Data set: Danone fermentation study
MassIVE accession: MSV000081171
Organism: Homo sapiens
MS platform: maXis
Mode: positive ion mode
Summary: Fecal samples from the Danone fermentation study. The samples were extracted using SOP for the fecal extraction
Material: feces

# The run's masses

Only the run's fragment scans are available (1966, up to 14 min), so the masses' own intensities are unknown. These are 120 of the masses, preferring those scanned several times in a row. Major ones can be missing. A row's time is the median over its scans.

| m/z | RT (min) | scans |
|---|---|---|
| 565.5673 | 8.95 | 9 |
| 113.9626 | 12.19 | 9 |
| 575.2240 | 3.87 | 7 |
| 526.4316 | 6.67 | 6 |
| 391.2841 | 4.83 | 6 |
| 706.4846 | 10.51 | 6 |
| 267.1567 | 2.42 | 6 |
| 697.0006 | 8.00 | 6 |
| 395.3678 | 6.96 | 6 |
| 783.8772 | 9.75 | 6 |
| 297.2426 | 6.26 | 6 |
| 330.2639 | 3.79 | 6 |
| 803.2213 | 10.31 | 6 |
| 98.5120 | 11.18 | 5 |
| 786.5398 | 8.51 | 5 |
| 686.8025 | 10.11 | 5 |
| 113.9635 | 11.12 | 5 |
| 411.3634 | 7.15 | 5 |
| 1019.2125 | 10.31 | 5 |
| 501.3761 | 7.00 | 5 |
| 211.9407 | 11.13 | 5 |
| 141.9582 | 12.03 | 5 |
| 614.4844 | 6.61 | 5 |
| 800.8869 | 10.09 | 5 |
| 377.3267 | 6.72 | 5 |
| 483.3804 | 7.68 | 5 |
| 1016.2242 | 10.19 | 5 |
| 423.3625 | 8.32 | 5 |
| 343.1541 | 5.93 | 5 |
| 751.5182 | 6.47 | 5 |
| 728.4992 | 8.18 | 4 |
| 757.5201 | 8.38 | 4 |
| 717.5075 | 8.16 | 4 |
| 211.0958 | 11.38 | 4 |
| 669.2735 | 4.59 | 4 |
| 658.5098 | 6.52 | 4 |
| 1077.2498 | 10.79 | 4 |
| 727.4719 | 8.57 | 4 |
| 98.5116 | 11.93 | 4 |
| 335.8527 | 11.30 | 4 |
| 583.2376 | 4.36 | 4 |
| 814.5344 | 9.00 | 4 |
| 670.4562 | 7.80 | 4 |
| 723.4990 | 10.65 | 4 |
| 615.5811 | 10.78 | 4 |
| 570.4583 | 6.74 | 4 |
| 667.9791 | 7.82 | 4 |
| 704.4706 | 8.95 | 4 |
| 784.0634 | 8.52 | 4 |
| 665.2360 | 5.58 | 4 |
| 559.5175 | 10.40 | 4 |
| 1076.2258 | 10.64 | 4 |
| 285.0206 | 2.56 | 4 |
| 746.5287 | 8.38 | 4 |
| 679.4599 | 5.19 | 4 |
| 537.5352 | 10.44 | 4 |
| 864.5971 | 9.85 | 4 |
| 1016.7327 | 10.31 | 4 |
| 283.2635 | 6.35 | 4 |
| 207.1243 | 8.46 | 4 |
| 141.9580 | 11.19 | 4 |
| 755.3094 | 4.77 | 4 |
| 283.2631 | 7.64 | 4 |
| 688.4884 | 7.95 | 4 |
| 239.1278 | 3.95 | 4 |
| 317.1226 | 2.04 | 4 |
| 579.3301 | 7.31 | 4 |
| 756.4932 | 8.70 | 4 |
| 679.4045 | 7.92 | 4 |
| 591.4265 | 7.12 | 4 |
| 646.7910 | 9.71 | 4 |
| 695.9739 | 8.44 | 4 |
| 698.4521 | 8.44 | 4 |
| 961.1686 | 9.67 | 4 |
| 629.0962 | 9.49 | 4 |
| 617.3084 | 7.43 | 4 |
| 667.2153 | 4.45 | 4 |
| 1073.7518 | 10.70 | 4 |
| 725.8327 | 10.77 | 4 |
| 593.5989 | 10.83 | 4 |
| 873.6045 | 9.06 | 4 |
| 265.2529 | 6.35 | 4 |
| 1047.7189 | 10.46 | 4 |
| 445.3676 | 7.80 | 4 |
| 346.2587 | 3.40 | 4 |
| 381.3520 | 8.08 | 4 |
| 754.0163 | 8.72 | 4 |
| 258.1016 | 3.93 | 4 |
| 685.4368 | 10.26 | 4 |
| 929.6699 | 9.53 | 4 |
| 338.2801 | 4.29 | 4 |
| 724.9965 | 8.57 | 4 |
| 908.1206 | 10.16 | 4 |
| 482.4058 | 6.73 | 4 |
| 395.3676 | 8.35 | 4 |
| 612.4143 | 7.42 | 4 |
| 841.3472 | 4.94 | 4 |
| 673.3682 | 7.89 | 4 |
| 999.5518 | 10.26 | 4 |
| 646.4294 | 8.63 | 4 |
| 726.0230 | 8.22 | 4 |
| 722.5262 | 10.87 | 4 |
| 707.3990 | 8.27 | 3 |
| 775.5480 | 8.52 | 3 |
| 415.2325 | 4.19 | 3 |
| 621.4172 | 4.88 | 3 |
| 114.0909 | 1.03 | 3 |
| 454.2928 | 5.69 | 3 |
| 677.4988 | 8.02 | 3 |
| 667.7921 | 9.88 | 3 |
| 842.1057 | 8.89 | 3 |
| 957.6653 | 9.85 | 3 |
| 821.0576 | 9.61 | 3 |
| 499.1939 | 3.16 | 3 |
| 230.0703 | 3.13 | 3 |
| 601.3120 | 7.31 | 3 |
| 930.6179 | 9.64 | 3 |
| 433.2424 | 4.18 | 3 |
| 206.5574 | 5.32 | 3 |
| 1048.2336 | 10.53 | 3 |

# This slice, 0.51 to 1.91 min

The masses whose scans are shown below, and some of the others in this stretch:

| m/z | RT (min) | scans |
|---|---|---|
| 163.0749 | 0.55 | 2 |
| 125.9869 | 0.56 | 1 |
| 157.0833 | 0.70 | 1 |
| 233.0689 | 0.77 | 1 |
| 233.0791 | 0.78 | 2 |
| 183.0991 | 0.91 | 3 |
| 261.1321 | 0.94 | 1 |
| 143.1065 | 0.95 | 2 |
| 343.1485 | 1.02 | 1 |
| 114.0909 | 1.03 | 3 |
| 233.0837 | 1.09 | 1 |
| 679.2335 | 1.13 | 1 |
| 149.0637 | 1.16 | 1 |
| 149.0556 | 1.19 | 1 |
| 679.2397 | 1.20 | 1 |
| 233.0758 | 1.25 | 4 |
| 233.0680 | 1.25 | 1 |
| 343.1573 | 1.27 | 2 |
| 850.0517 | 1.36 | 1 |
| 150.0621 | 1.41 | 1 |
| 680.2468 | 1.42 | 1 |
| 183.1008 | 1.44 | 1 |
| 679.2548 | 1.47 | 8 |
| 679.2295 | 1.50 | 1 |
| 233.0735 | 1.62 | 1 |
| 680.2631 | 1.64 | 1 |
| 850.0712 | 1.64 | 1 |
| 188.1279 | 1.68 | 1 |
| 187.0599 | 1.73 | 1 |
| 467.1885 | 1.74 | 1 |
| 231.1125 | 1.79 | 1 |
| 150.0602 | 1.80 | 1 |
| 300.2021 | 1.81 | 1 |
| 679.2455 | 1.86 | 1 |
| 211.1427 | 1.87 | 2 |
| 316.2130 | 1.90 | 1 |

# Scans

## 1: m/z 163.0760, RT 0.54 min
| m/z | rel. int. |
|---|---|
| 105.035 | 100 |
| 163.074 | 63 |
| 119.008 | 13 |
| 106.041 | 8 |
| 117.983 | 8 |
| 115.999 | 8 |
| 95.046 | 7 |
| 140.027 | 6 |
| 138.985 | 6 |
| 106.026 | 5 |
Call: The ion is C10H11O2+. This scan alone may not settle the call.

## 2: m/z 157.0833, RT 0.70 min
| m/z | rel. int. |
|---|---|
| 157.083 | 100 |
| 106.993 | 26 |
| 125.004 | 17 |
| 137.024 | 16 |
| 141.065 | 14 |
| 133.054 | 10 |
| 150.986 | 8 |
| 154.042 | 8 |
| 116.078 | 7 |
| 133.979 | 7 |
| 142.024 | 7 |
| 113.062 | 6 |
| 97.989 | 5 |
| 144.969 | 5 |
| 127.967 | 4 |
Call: Ion formula probably C6H14NaO3+. The call may need more than this one scan.

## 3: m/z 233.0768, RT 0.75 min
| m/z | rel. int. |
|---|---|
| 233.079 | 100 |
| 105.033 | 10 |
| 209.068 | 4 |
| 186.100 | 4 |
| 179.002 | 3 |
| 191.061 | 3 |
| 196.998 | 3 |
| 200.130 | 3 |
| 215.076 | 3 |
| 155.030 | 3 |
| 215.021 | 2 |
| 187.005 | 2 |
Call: Ion formula probably C11H14NaO4+. This ion alone may not settle the call.

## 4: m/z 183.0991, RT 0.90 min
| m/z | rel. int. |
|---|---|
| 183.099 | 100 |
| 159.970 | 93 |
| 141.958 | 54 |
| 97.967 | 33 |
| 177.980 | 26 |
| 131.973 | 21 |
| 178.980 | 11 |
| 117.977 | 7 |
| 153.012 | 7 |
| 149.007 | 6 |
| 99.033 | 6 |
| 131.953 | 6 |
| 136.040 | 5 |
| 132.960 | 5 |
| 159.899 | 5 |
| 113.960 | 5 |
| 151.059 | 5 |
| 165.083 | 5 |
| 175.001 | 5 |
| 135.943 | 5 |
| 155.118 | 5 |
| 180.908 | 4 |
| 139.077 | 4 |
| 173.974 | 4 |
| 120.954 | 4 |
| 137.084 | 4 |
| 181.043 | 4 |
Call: Likely inorganic or metal-containing ion.

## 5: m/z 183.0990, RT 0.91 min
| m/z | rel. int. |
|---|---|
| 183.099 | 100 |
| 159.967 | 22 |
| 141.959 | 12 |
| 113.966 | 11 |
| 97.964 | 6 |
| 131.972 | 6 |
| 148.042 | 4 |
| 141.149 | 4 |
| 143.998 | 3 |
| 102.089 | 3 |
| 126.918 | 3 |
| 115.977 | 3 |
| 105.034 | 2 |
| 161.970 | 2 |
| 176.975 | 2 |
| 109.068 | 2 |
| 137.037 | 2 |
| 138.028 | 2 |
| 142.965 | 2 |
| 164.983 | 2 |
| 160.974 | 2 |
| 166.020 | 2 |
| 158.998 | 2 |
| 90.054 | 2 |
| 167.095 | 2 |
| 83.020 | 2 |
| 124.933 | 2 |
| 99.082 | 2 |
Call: Likely inorganic or metal-containing ion. This scan alone may not settle the call.

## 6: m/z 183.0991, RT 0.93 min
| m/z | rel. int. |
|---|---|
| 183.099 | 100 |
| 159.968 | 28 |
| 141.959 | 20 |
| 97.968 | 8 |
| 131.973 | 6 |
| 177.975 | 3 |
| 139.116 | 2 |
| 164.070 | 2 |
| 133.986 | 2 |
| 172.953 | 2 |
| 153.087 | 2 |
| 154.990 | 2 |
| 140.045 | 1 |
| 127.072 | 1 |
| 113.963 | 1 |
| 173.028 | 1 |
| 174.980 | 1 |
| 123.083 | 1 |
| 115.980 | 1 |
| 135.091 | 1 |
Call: Likely inorganic or metal-containing ion.

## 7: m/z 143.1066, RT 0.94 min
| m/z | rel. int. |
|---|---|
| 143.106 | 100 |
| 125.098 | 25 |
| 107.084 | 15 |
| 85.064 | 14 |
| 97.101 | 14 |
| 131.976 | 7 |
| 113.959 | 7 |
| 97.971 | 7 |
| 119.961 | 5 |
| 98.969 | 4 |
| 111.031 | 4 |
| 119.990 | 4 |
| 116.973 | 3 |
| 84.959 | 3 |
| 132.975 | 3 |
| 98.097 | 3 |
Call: C8H15O2+; most likely C8H14O2 as [M+H]+. No structure assigned.

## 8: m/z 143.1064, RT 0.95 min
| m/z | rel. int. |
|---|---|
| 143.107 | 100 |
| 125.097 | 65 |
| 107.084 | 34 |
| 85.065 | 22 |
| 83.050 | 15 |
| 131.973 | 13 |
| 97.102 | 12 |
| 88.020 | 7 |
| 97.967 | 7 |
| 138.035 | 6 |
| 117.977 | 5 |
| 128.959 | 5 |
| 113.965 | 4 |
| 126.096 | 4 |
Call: The ion is C8H15O2+. This scan alone may not settle the call.

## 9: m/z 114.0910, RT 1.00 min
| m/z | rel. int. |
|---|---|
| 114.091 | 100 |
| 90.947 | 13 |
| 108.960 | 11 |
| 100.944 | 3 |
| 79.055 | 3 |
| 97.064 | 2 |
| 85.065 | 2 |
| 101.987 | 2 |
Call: Ion formula probably C6H12NO+.

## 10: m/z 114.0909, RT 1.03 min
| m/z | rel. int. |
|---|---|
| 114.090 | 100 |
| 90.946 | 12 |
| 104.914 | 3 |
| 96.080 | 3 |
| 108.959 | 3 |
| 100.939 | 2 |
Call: The ion is C6H12NO+. This scan alone may not settle the call.

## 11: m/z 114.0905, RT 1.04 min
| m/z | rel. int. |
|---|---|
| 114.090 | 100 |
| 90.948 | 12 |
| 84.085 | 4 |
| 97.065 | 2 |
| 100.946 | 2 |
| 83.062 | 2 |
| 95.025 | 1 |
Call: Likely inorganic or metal-containing ion. This scan alone may not settle the call.

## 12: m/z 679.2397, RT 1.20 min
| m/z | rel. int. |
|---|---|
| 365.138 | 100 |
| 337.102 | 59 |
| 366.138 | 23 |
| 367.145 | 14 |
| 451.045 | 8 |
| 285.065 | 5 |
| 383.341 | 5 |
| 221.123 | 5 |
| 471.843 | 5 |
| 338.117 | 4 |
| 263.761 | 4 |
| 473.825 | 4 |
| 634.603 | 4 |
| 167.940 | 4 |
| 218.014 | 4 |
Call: Ion formula probably C35H35N8O5S+. This scan alone may not settle the call.
Candidates for C35H34N8O5S [M+H]+, with the chance of each: 10% [C-]#[N+]C(=Cc1cc2c(s1)-c1ccc(N(C)CCOC(=O)NCc3ccc(COc4nc(N)nc5nc[nH]c45)cc3)cc1C2(C)C)C(=O)OC; 4% COC(=O)C(C#N)=Cc1cc2c(s1)-c1ccc(N(C)CCOC(=O)NCc3ccc(COc4nc(N)nc5nc[nH]c45)cc3)cc1C2(C)C; 86% not listed

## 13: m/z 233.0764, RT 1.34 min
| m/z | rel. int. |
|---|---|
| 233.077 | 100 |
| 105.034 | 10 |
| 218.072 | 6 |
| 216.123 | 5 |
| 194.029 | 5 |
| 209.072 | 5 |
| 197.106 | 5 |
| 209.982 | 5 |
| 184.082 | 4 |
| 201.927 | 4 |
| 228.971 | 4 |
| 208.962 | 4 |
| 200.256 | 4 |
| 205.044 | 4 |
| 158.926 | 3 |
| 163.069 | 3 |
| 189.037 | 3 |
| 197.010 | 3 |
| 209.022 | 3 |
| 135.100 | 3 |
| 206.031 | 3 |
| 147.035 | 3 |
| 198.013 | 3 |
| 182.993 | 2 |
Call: Neutral losses: C2H4 to 205.044, H3PO4 to 135.100. No formula scored well. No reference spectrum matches.

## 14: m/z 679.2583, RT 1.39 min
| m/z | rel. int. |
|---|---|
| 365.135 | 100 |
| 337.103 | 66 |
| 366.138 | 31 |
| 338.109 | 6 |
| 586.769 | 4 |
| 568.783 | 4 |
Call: Tentative formulas, best first: C27H44N4O14P+, score 0.08. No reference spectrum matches.

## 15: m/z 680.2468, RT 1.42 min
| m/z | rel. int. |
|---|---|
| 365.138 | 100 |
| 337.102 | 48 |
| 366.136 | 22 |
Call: Ion formula probably C35H35N8O5S+. What was isolated is the M+1 isotope of that ion.

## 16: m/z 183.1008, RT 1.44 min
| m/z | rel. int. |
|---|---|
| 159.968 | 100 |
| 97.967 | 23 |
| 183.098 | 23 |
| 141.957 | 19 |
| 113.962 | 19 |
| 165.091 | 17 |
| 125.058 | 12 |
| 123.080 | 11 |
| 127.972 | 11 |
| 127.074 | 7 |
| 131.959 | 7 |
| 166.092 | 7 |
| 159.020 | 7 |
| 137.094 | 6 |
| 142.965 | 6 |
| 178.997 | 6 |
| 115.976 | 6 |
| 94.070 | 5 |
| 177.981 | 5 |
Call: The ion is C10H15O3+. This scan alone may not settle the call. Much of the strong signal is not assigned to this ion.

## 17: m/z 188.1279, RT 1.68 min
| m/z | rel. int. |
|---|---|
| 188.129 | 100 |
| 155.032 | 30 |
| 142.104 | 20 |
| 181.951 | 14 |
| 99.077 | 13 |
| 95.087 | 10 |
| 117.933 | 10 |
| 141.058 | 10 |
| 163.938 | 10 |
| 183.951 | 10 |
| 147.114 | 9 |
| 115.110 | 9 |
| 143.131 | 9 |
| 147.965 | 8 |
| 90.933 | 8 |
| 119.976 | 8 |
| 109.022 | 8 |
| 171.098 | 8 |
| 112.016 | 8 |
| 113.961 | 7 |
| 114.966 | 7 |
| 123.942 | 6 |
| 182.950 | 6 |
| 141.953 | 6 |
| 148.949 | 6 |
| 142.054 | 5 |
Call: Ion formula probably C9H18NO3+.

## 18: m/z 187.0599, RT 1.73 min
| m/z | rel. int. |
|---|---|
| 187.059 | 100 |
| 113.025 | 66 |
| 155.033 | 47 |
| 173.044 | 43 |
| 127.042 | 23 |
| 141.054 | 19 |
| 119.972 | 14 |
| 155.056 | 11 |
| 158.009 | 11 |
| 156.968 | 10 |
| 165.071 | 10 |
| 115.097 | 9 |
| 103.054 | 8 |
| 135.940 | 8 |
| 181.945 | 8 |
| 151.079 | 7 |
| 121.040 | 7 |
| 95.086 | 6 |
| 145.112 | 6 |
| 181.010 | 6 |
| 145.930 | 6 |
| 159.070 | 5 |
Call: C8H11O5+; most likely C8H10O5 as [M+H]+. No structure assigned.

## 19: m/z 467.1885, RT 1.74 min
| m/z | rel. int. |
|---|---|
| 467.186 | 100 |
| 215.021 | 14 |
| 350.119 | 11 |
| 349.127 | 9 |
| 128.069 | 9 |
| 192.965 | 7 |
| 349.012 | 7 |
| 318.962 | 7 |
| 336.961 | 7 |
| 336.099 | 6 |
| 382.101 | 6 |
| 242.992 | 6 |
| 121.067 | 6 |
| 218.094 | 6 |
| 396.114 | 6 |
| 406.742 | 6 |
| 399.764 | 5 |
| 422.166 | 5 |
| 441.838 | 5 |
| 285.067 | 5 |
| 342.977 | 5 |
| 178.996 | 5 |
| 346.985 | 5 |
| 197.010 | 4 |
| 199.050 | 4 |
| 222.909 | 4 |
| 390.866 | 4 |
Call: Ion formula probably C21H32NaO10+. This scan alone may not settle the call.

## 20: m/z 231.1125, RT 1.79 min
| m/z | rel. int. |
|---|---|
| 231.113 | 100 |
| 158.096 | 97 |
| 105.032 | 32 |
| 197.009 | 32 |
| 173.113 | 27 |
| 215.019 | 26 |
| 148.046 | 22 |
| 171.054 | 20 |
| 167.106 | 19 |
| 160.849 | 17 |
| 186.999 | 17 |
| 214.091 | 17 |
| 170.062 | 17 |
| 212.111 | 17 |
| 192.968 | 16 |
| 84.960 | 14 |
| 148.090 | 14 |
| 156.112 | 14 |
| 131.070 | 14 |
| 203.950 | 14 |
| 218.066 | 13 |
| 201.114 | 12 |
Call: C13H15N2O2+; most likely C13H14N2O2 as [M+H]+. No structure assigned.

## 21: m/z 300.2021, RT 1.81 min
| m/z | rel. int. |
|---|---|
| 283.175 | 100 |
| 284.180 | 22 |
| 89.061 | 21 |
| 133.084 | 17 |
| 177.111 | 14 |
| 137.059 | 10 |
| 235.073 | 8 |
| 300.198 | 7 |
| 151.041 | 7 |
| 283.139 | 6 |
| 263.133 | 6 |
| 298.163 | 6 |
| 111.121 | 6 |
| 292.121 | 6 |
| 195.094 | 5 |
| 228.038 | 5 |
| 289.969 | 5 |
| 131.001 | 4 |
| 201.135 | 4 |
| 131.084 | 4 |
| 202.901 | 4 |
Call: Tentatively Hexaethylene glycol, OCCOCCOCCOCCOCCOCCO (C12H26O7, [M+NH4]+). This scan alone may not settle the call.
Candidates for C12H26O7 [M+NH4]+, with the chance of each: 54% Hexaethylene glycol, OCCOCCOCCOCCOCCOCCO; 46% not listed
Peak formulas, by exact mass: 137.059: C8H9O2+; 283.175: C12H27O7+; 300.198: C12H30NO7+ precursor

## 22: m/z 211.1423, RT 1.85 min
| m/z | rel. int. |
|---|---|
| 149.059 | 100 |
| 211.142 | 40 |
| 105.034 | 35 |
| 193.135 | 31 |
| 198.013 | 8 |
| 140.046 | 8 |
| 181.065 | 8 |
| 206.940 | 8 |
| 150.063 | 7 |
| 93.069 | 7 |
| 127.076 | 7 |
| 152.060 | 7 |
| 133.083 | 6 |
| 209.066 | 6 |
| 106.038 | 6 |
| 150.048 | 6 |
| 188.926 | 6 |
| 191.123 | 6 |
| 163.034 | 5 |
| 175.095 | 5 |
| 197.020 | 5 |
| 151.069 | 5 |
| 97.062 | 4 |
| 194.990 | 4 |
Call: By mass alone: 93.069 C7H9+. No formula scored well. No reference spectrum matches.

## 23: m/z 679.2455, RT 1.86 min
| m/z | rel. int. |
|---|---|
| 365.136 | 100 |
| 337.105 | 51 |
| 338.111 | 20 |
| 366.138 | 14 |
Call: Ion formula probably C35H35N8O5S+. This scan alone may not settle the call.
Candidates for C35H34N8O5S [M+H]+, with the chance of each: 19% [C-]#[N+]C(=Cc1cc2c(s1)-c1ccc(N(C)CCOC(=O)NCc3ccc(COc4nc(N)nc5nc[nH]c45)cc3)cc1C2(C)C)C(=O)OC; 10% COC(=O)C(C#N)=Cc1cc2c(s1)-c1ccc(N(C)CCOC(=O)NCc3ccc(COc4nc(N)nc5nc[nH]c45)cc3)cc1C2(C)C; 71% not listed

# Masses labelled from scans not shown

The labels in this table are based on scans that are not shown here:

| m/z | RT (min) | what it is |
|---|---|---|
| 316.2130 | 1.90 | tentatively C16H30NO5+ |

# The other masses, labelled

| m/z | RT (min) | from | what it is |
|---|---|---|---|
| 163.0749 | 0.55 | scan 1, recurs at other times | probably C10H11O2+ (perhaps background, or a peak's tail) |
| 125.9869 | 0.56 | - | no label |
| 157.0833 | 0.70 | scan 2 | tentatively C6H14NaO3+ |
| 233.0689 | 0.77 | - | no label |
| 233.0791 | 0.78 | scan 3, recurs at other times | tentatively C11H14NaO4+ (perhaps background, or a peak's tail) |
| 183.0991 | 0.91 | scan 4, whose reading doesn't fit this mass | no label |
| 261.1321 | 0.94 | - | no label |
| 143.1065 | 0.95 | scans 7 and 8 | probably C8H14O2 [M+H]+ |
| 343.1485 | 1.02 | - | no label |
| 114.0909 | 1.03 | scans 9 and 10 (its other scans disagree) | tentatively C6H12NO+ |
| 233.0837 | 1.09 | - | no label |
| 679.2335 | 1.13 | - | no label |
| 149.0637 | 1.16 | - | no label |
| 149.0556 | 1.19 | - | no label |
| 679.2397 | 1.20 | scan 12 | tentatively C35H35N8O5S+ |
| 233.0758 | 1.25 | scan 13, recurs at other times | no label (perhaps background, or a peak's tail) |
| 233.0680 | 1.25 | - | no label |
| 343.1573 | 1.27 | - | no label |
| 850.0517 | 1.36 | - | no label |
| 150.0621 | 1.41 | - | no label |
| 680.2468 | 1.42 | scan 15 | perhaps an isotope peak of C35H35N8O5S+ |
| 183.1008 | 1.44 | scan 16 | probably C10H15O3+ (the spectrum may be mixed) |
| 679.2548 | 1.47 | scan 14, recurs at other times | no label (perhaps background, or a peak's tail) |
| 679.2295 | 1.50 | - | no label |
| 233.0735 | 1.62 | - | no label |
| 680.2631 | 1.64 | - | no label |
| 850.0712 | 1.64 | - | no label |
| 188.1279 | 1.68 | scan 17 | tentatively C9H18NO3+ |
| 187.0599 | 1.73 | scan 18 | probably C8H10O5 [M+H]+ |
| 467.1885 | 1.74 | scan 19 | tentatively C21H32NaO10+ |
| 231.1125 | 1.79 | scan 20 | probably C13H14N2O2 [M+H]+ |
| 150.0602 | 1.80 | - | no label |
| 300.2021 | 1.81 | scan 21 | tentatively Hexaethylene glycol, C12H26O7 [M+NH4]+, usually a lab contaminant |
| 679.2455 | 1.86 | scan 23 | tentatively C35H35N8O5S+ |
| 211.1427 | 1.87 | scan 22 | no label |